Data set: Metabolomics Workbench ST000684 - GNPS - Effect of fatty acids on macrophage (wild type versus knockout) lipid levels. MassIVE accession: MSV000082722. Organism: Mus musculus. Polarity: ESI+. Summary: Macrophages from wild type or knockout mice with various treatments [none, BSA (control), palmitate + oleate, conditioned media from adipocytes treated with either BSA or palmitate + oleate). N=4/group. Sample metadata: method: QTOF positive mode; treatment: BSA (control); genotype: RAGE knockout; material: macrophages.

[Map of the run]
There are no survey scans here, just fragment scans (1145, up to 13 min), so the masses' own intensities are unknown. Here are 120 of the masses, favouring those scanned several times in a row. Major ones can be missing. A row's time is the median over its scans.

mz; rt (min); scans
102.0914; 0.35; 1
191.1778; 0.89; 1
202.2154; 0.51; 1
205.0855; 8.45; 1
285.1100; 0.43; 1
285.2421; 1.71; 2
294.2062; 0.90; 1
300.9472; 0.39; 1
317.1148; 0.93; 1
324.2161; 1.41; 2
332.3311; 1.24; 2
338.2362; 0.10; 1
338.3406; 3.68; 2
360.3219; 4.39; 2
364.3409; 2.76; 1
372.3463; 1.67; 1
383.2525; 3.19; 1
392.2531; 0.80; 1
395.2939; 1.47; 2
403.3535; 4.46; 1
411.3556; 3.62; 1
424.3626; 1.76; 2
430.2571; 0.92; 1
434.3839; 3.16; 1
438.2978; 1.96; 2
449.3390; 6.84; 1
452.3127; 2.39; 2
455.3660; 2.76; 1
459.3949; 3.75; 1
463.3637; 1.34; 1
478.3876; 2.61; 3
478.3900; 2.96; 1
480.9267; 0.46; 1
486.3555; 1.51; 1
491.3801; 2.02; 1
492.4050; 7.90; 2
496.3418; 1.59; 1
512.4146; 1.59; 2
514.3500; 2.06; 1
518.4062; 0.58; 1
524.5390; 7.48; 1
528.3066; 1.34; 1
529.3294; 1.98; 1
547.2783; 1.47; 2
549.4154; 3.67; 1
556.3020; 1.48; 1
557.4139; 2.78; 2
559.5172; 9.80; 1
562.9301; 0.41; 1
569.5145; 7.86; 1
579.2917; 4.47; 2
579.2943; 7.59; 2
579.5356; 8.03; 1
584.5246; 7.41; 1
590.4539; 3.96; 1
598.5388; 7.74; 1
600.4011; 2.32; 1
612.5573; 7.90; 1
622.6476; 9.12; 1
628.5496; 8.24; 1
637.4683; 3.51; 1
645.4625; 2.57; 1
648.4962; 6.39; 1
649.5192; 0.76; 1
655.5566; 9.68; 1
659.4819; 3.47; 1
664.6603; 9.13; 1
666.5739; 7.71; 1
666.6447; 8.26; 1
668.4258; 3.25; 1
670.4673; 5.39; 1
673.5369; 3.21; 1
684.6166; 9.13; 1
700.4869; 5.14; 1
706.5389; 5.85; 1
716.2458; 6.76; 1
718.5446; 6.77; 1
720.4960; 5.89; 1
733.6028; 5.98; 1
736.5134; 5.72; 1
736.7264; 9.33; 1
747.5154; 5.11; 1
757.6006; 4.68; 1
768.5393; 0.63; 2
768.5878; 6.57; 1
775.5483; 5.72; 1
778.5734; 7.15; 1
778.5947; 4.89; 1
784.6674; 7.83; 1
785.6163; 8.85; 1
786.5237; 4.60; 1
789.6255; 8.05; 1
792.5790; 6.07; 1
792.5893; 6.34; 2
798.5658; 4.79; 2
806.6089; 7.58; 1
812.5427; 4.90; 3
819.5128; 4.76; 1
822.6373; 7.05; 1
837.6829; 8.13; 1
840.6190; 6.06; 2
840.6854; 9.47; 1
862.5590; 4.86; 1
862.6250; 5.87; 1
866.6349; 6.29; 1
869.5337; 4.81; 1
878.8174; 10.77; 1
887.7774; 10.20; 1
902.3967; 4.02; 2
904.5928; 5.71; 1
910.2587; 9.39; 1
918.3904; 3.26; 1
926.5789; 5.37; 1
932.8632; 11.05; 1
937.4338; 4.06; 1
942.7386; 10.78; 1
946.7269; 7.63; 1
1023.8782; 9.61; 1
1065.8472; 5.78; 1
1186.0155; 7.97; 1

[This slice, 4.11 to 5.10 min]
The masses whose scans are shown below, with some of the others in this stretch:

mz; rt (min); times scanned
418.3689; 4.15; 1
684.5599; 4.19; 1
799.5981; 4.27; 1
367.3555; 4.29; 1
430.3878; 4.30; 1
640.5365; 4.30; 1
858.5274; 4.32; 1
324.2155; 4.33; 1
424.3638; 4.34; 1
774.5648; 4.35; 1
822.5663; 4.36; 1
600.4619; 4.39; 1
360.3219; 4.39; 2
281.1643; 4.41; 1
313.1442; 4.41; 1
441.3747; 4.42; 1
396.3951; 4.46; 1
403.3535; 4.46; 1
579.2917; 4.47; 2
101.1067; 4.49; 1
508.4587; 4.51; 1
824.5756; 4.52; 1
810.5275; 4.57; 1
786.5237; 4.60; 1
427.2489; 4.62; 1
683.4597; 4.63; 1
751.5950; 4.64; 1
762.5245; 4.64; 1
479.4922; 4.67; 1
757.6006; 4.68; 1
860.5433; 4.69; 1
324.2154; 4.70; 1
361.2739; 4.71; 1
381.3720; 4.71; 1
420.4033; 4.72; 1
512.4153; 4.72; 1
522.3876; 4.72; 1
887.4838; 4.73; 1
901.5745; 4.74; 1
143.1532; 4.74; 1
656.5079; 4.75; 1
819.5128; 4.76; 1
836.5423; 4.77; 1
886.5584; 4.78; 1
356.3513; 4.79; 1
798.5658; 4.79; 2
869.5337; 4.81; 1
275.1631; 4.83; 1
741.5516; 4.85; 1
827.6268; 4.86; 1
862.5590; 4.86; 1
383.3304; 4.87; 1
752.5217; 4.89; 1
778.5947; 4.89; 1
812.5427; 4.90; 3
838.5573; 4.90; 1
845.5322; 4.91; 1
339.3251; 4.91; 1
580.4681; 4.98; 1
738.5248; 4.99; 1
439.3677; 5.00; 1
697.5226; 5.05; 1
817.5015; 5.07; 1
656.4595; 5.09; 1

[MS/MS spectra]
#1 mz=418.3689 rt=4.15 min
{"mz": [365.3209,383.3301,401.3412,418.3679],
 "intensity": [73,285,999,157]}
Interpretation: The ion is C27H48NO2+. Estimated probability 1.00. Class: Steroids and steroid derivatives.
Peaks: 418.3679 precursor; 401.3412 C27H45O2+ (NH3 lost); 383.3301 C27H43O+ (H2O + NH3 lost); 365.3209 C27H41+ (2 H2O + NH3 lost)

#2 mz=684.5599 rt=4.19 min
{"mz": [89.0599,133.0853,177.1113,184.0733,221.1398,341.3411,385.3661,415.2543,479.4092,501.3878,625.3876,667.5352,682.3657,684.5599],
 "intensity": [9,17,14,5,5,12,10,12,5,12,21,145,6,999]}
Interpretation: [M+NH4]+ of C36H74O10; a weak lead is CCCCCCCCCCCCCCCCCCOCCOCCOCCOCCOCCOCCOCCOCCOCCO or something close to it. Estimated probability 0.53. Class: Organooxygen compounds.
Peaks: 684.5599 precursor; 667.5352 C36H75O10+ (NH3 lost); 415.2543 C18H39O10+; 341.3411 C22H45O2+

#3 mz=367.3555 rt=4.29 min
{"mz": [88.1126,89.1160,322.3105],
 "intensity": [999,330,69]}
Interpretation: Tentative composition C24H47O2+.

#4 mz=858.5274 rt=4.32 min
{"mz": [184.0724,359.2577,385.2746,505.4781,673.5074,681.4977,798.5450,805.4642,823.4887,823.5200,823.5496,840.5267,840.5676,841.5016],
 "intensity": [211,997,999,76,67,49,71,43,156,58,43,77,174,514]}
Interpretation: The ion is C48H77NO10P+. Estimated probability 0.99. Class: Glycerophospholipids.
Peaks: 841.5016 C48H74O10P+ (NH3 lost); 823.4887 C48H72O9P+ (H2O + NH3 lost); 681.4977 C43H70O4P+ (C5H7NO6 lost); 505.4781 C37H61+; 359.2577 C23H35O3+; 184.0724 C5H15NO4P+

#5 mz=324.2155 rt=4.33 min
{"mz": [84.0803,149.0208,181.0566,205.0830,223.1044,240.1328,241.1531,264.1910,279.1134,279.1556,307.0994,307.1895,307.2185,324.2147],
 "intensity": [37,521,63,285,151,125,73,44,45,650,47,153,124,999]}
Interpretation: Tentative composition C18H30NO4+. This scan alone may not settle the call.

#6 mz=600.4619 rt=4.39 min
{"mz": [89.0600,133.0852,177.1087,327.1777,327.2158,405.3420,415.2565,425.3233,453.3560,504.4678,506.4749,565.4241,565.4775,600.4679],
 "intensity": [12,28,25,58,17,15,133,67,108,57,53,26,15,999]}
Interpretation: Mass differences fit H2O + NH3 to 565.4241. Low-mass fragments fit 89.0600 C4H9O2+.

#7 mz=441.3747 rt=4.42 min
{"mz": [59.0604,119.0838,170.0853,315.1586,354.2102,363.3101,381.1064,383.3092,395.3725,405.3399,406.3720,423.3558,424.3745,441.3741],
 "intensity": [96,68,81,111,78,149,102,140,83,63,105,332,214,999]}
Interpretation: Tentative composition C30H49O2+. The call may need more than this one scan.

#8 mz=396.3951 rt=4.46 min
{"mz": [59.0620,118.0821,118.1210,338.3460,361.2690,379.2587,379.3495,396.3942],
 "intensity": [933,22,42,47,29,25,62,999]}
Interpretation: Tentative composition C24H50N3O+. Another ion of the same compound would help confirm this.

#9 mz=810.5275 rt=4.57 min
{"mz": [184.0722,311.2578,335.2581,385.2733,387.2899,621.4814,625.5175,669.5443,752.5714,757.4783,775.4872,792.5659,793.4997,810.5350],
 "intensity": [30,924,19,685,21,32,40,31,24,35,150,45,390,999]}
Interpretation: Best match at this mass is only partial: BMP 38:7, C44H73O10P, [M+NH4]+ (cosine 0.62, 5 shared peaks). Mass differences fit NH3 to 793.4997, H2O + NH3 to 775.4872.

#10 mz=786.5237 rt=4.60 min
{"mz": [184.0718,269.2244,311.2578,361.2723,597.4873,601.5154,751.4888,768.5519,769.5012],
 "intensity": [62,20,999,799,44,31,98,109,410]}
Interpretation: Ion C42H77NO10P+, likely [M+NH4]+ of C42H73O10P; structure open. Estimated probability 0.97. Class: Glycerophospholipids.
Peaks: 769.5012 C42H74O10P+ (NH3 lost); 751.4888 C42H72O9P+ (H2O + NH3 lost); 597.4873 C39H65O4+; 361.2723 C23H37O3+; 311.2578 C19H35O3+; 184.0718 C5H15NO4P+

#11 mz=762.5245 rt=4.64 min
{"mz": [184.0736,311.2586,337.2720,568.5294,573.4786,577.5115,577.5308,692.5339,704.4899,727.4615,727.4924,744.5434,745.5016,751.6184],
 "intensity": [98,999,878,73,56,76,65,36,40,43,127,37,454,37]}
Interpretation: Tentative composition C40H77NO10P+.
Peaks: 745.5016 C40H74O10P+ (NH3 lost); 727.4924 C40H72O9P+ (H2O + NH3 lost); 577.5308 C34H74O4P+ (C6H3NO6 lost); 568.5294 C35H70NO4+ (C5H7O6P lost); 337.2720 C21H37O3+; 311.2586 C19H35O3+; 184.0736 C5H15NO4P+

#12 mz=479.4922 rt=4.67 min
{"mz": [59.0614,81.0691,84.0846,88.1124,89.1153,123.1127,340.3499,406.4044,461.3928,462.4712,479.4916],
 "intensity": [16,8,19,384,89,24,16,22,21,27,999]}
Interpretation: Formula candidates: C31H63N2O+ 0.32. Low-mass fragments fit 88.1124 C5H14N+.

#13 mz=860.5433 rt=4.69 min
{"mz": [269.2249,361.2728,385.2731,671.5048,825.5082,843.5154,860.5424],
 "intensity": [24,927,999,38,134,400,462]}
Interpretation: Tentative composition C48H79NO10P+.
Peaks: 860.5424 precursor; 843.5154 C48H76O10P+ (NH3 lost); 825.5082 C48H74O9P+ (H2O + NH3 lost); 385.2731 C25H37O3+; 361.2728 C23H37O3+

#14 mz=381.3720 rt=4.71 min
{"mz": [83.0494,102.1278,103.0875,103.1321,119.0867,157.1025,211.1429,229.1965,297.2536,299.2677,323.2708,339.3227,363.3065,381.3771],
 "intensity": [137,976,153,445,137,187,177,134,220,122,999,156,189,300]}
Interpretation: Mass differences fit C3H6 to 339.3227. Low-mass fragments fit 102.1278 C6H16N+, 83.0494 C5H7O+.

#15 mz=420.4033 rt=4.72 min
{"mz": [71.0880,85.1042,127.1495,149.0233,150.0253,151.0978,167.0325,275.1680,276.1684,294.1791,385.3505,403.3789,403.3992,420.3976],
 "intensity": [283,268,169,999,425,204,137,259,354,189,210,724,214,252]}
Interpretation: Ion C24H54NO4+, likely [M+NH4]+ of C24H50O4; structure open.

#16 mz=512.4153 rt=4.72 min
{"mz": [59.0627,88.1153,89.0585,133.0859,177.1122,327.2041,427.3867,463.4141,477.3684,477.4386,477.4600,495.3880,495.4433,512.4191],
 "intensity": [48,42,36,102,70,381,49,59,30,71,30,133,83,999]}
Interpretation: Mass differences fit NH3 to 495.3880. Low-mass fragments fit 133.0859 C6H13O3+, 89.0585 C4H9O2+. Often a marker: 133.0859 (polyethylene glycol unit); isomers are possible.

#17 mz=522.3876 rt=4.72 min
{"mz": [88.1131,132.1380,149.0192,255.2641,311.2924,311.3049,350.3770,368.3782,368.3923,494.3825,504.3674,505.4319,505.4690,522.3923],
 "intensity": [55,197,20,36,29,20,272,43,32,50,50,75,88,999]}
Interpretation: Low-mass fragments fit 132.1380 C7H18NO+.

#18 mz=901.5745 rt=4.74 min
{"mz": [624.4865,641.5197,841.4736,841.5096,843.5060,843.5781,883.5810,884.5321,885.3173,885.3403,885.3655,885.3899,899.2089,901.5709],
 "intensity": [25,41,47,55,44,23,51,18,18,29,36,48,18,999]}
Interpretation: Tentative composition C50H82N2O10P+. Another ion of the same compound would help confirm this.

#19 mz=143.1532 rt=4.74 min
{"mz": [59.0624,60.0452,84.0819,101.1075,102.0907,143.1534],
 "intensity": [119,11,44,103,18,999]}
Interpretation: Ion C8H19N2+, likely [M+H]+ of C8H18N2; structure open.

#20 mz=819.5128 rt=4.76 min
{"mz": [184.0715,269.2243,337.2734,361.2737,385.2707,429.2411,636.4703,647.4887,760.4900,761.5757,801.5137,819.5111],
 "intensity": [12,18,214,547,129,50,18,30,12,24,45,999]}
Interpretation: Ion C46H76O10P+, likely [M+H]+ of C46H75O10P; structure open. Estimated probability 0.86. Class: Glycerophospholipids.
Peaks: 819.5111 precursor; 647.4887 C39H67O7+ (C7H9O3P lost); 361.2737 C23H37O3+; 337.2734 C21H37O3+

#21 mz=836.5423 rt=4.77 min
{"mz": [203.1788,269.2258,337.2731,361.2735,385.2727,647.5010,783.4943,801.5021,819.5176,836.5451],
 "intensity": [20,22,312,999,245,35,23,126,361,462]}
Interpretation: Elutes with scan 20, and together they fit one molecule, C46H75O10P, as [M+H]+ there and [M+NH4]+ here. The ion is then C46H79NO10P+.
Peaks: 836.5451 precursor; 819.5176 C46H76O10P+ (NH3 lost); 801.5021 C46H74O9P+ (H2O + NH3 lost); 385.2727 C25H37O3+; 361.2735 C23H37O3+; 337.2731 C21H37O3+

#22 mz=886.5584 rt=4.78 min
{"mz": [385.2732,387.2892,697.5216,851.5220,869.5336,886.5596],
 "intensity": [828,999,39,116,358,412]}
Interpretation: Ion C50H81NO10P+, likely [M+NH4]+ of C50H77O10P; structure open. Estimated probability 0.98. Class: Glycerophospholipids.
Peaks: 886.5596 precursor; 869.5336 C50H78O10P+ (NH3 lost); 851.5220 C50H76O9P+ (H2O + NH3 lost); 387.2892 C25H39O3+; 385.2732 C25H37O3+

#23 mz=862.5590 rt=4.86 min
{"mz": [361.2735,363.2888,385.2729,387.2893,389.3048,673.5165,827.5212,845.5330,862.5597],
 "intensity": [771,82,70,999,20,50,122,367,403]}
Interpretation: Ion C48H81NO10P+, likely [M+NH4]+ of C48H77O10P; structure open. Estimated probability 0.98. Class: Glycerophospholipids.
Peaks: 862.5597 precursor; 845.5330 C48H78O10P+ (NH3 lost); 827.5212 C48H76O9P+ (H2O + NH3 lost); 387.2893 C25H39O3+; 385.2729 C25H37O3+; 363.2888 C23H39O3+; 361.2735 C23H37O3+

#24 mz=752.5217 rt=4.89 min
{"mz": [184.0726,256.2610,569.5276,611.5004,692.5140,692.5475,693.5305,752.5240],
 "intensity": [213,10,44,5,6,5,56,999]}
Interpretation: PC 34:5, C42H74NO8P, [M+H]+; phosphatidylcholine by its class-specific fragments.
Peaks: 752.5240 precursor; 569.5276 C39H69O2+ (C3H6NO6P lost); 256.2610 C16H34NO+; 184.0726 C5H15NO4P+

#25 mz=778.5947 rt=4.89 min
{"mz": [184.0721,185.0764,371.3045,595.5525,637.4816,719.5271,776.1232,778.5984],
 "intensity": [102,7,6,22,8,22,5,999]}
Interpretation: Tentatively the lipid PS O-36:0 (C42H84NO9P, [M+H]+). Estimated probability 0.66.
Peaks: 778.5984 precursor; 637.4816 C34H70O8P+ (C8H15NO lost); 184.0721 C5H15NO4P+

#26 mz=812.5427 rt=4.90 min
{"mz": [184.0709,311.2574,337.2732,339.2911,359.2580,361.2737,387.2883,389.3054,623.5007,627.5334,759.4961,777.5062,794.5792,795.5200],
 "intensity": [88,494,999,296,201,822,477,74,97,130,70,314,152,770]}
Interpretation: The ion is C44H79NO10P+. Estimated probability 0.95. Class: Glycerophospholipids.
Peaks: 777.5062 C44H74O9P+ (H2O + NH3 lost); 759.4961 C44H72O8P+ (2 H2O + NH3 lost); 627.5334 C41H71O4+ (C3H8NO6P lost); 389.3054 C25H41O3+; 387.2883 C25H39O3+; 361.2737 C23H37O3+; 359.2580 C23H35O3+; 339.2911 C24H37N+•; 337.2732 C21H37O3+; 311.2574 C19H35O3+

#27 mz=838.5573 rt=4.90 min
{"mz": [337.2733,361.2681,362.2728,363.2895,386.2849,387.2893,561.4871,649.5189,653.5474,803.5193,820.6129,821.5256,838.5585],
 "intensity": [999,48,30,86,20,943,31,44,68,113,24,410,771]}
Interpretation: The ion is C46H81NO10P+. Estimated probability 0.98. Class: Glycerophospholipids.
Peaks: 838.5585 precursor; 821.5256 C46H78O10P+ (NH3 lost); 803.5193 C46H76O9P+ (H2O + NH3 lost); 387.2893 C25H39O3+; 363.2895 C23H39O3+; 337.2733 C21H37O3+

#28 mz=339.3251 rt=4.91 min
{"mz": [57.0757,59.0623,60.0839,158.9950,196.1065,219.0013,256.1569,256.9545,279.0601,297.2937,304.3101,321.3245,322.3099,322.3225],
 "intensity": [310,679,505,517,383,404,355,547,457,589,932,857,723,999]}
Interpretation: Unknown.

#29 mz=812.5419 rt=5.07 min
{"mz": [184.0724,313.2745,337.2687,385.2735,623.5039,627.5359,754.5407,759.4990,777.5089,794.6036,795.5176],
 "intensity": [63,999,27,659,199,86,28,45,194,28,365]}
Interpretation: The ion is C44H79NO10P+. Estimated probability 0.99. Class: Glycerophospholipids.
Peaks: 795.5176 C44H76O10P+ (NH3 lost); 627.5359 C41H71O4+ (C3H8NO6P lost); 385.2735 C25H37O3+; 184.0724 C5H15NO4P+

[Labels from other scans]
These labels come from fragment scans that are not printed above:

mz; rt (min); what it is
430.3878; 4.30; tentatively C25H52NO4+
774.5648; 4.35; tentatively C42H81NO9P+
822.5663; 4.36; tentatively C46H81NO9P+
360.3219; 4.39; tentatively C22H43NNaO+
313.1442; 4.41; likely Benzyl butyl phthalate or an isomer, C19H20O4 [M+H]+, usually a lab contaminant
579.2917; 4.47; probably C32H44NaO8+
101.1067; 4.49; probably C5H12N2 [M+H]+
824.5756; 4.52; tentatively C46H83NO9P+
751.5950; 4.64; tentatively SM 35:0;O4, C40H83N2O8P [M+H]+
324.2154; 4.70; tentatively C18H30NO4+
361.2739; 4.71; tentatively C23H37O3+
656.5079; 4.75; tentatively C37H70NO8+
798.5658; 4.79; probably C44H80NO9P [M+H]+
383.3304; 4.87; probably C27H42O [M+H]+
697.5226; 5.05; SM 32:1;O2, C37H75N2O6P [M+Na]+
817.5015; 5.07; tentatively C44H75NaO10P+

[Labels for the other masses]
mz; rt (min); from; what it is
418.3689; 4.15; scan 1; C27H48NO2+
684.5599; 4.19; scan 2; tentatively CCCCCCCCCCCCCCCCCCOCCOCCOCCOCCOCCOCCOCCOCCOCCO or an isomer, C36H74O10 [M+NH4]+, usually a lab contaminant
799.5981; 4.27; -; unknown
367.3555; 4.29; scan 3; tentatively C24H47O2+
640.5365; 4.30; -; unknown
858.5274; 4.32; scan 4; C48H77NO10P+
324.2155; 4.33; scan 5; tentatively C18H30NO4+
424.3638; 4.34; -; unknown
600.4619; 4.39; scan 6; unknown
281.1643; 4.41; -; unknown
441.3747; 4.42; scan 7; tentatively C30H49O2+
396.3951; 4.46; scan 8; tentatively C24H50N3O+
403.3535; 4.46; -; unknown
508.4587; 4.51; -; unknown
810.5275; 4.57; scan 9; unknown
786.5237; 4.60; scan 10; probably C42H73O10P [M+NH4]+
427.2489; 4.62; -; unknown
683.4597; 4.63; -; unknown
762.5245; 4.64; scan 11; tentatively C40H77NO10P+
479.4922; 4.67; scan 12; unknown
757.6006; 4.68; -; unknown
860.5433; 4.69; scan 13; tentatively C48H79NO10P+
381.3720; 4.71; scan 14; unknown
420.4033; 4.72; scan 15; probably C24H50O4 [M+NH4]+
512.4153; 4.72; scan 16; unknown
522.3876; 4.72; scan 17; unknown
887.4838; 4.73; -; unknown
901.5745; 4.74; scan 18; tentatively C50H82N2O10P+
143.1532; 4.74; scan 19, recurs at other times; probably C8H18N2 [M+H]+ (perhaps background, or a peak's tail)
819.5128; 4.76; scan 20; probably C46H75O10P [M+H]+
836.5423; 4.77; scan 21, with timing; probably [M+NH4]+ of the molecule that gives 819.5128 (C46H75O10P)
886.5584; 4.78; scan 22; probably C50H77O10P [M+NH4]+
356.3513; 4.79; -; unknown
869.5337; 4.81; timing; probably [M+H]+ of the molecule that gives 886.5584 (C50H77O10P)
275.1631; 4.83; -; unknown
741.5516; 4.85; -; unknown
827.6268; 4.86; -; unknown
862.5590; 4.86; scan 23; probably C48H77O10P [M+NH4]+
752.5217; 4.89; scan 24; PC 34:5, C42H74NO8P [M+H]+
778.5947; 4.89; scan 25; tentatively PS O-36:0, C42H84NO9P [M+H]+
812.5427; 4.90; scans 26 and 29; C44H79NO10P+
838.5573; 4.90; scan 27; C46H81NO10P+
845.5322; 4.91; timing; probably [M+H]+ of the molecule that gives 862.5590 (C48H77O10P)
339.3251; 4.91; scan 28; unknown
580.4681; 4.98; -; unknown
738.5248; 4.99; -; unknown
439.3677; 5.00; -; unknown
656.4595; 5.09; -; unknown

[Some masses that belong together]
- At 4.76 min, 2 masses probably come from one molecule, C46H75O10P: 819.5128 [M+H]+ and 836.5423 [M+NH4]+.
- At 4.78 min, 2 masses probably come from one molecule, C50H77O10P: 886.5584 [M+NH4]+ and 869.5337 [M+H]+.
- At 4.86 min, 2 masses probably come from one molecule, C48H77O10P: 862.5590 [M+NH4]+ and 845.5322 [M+H]+.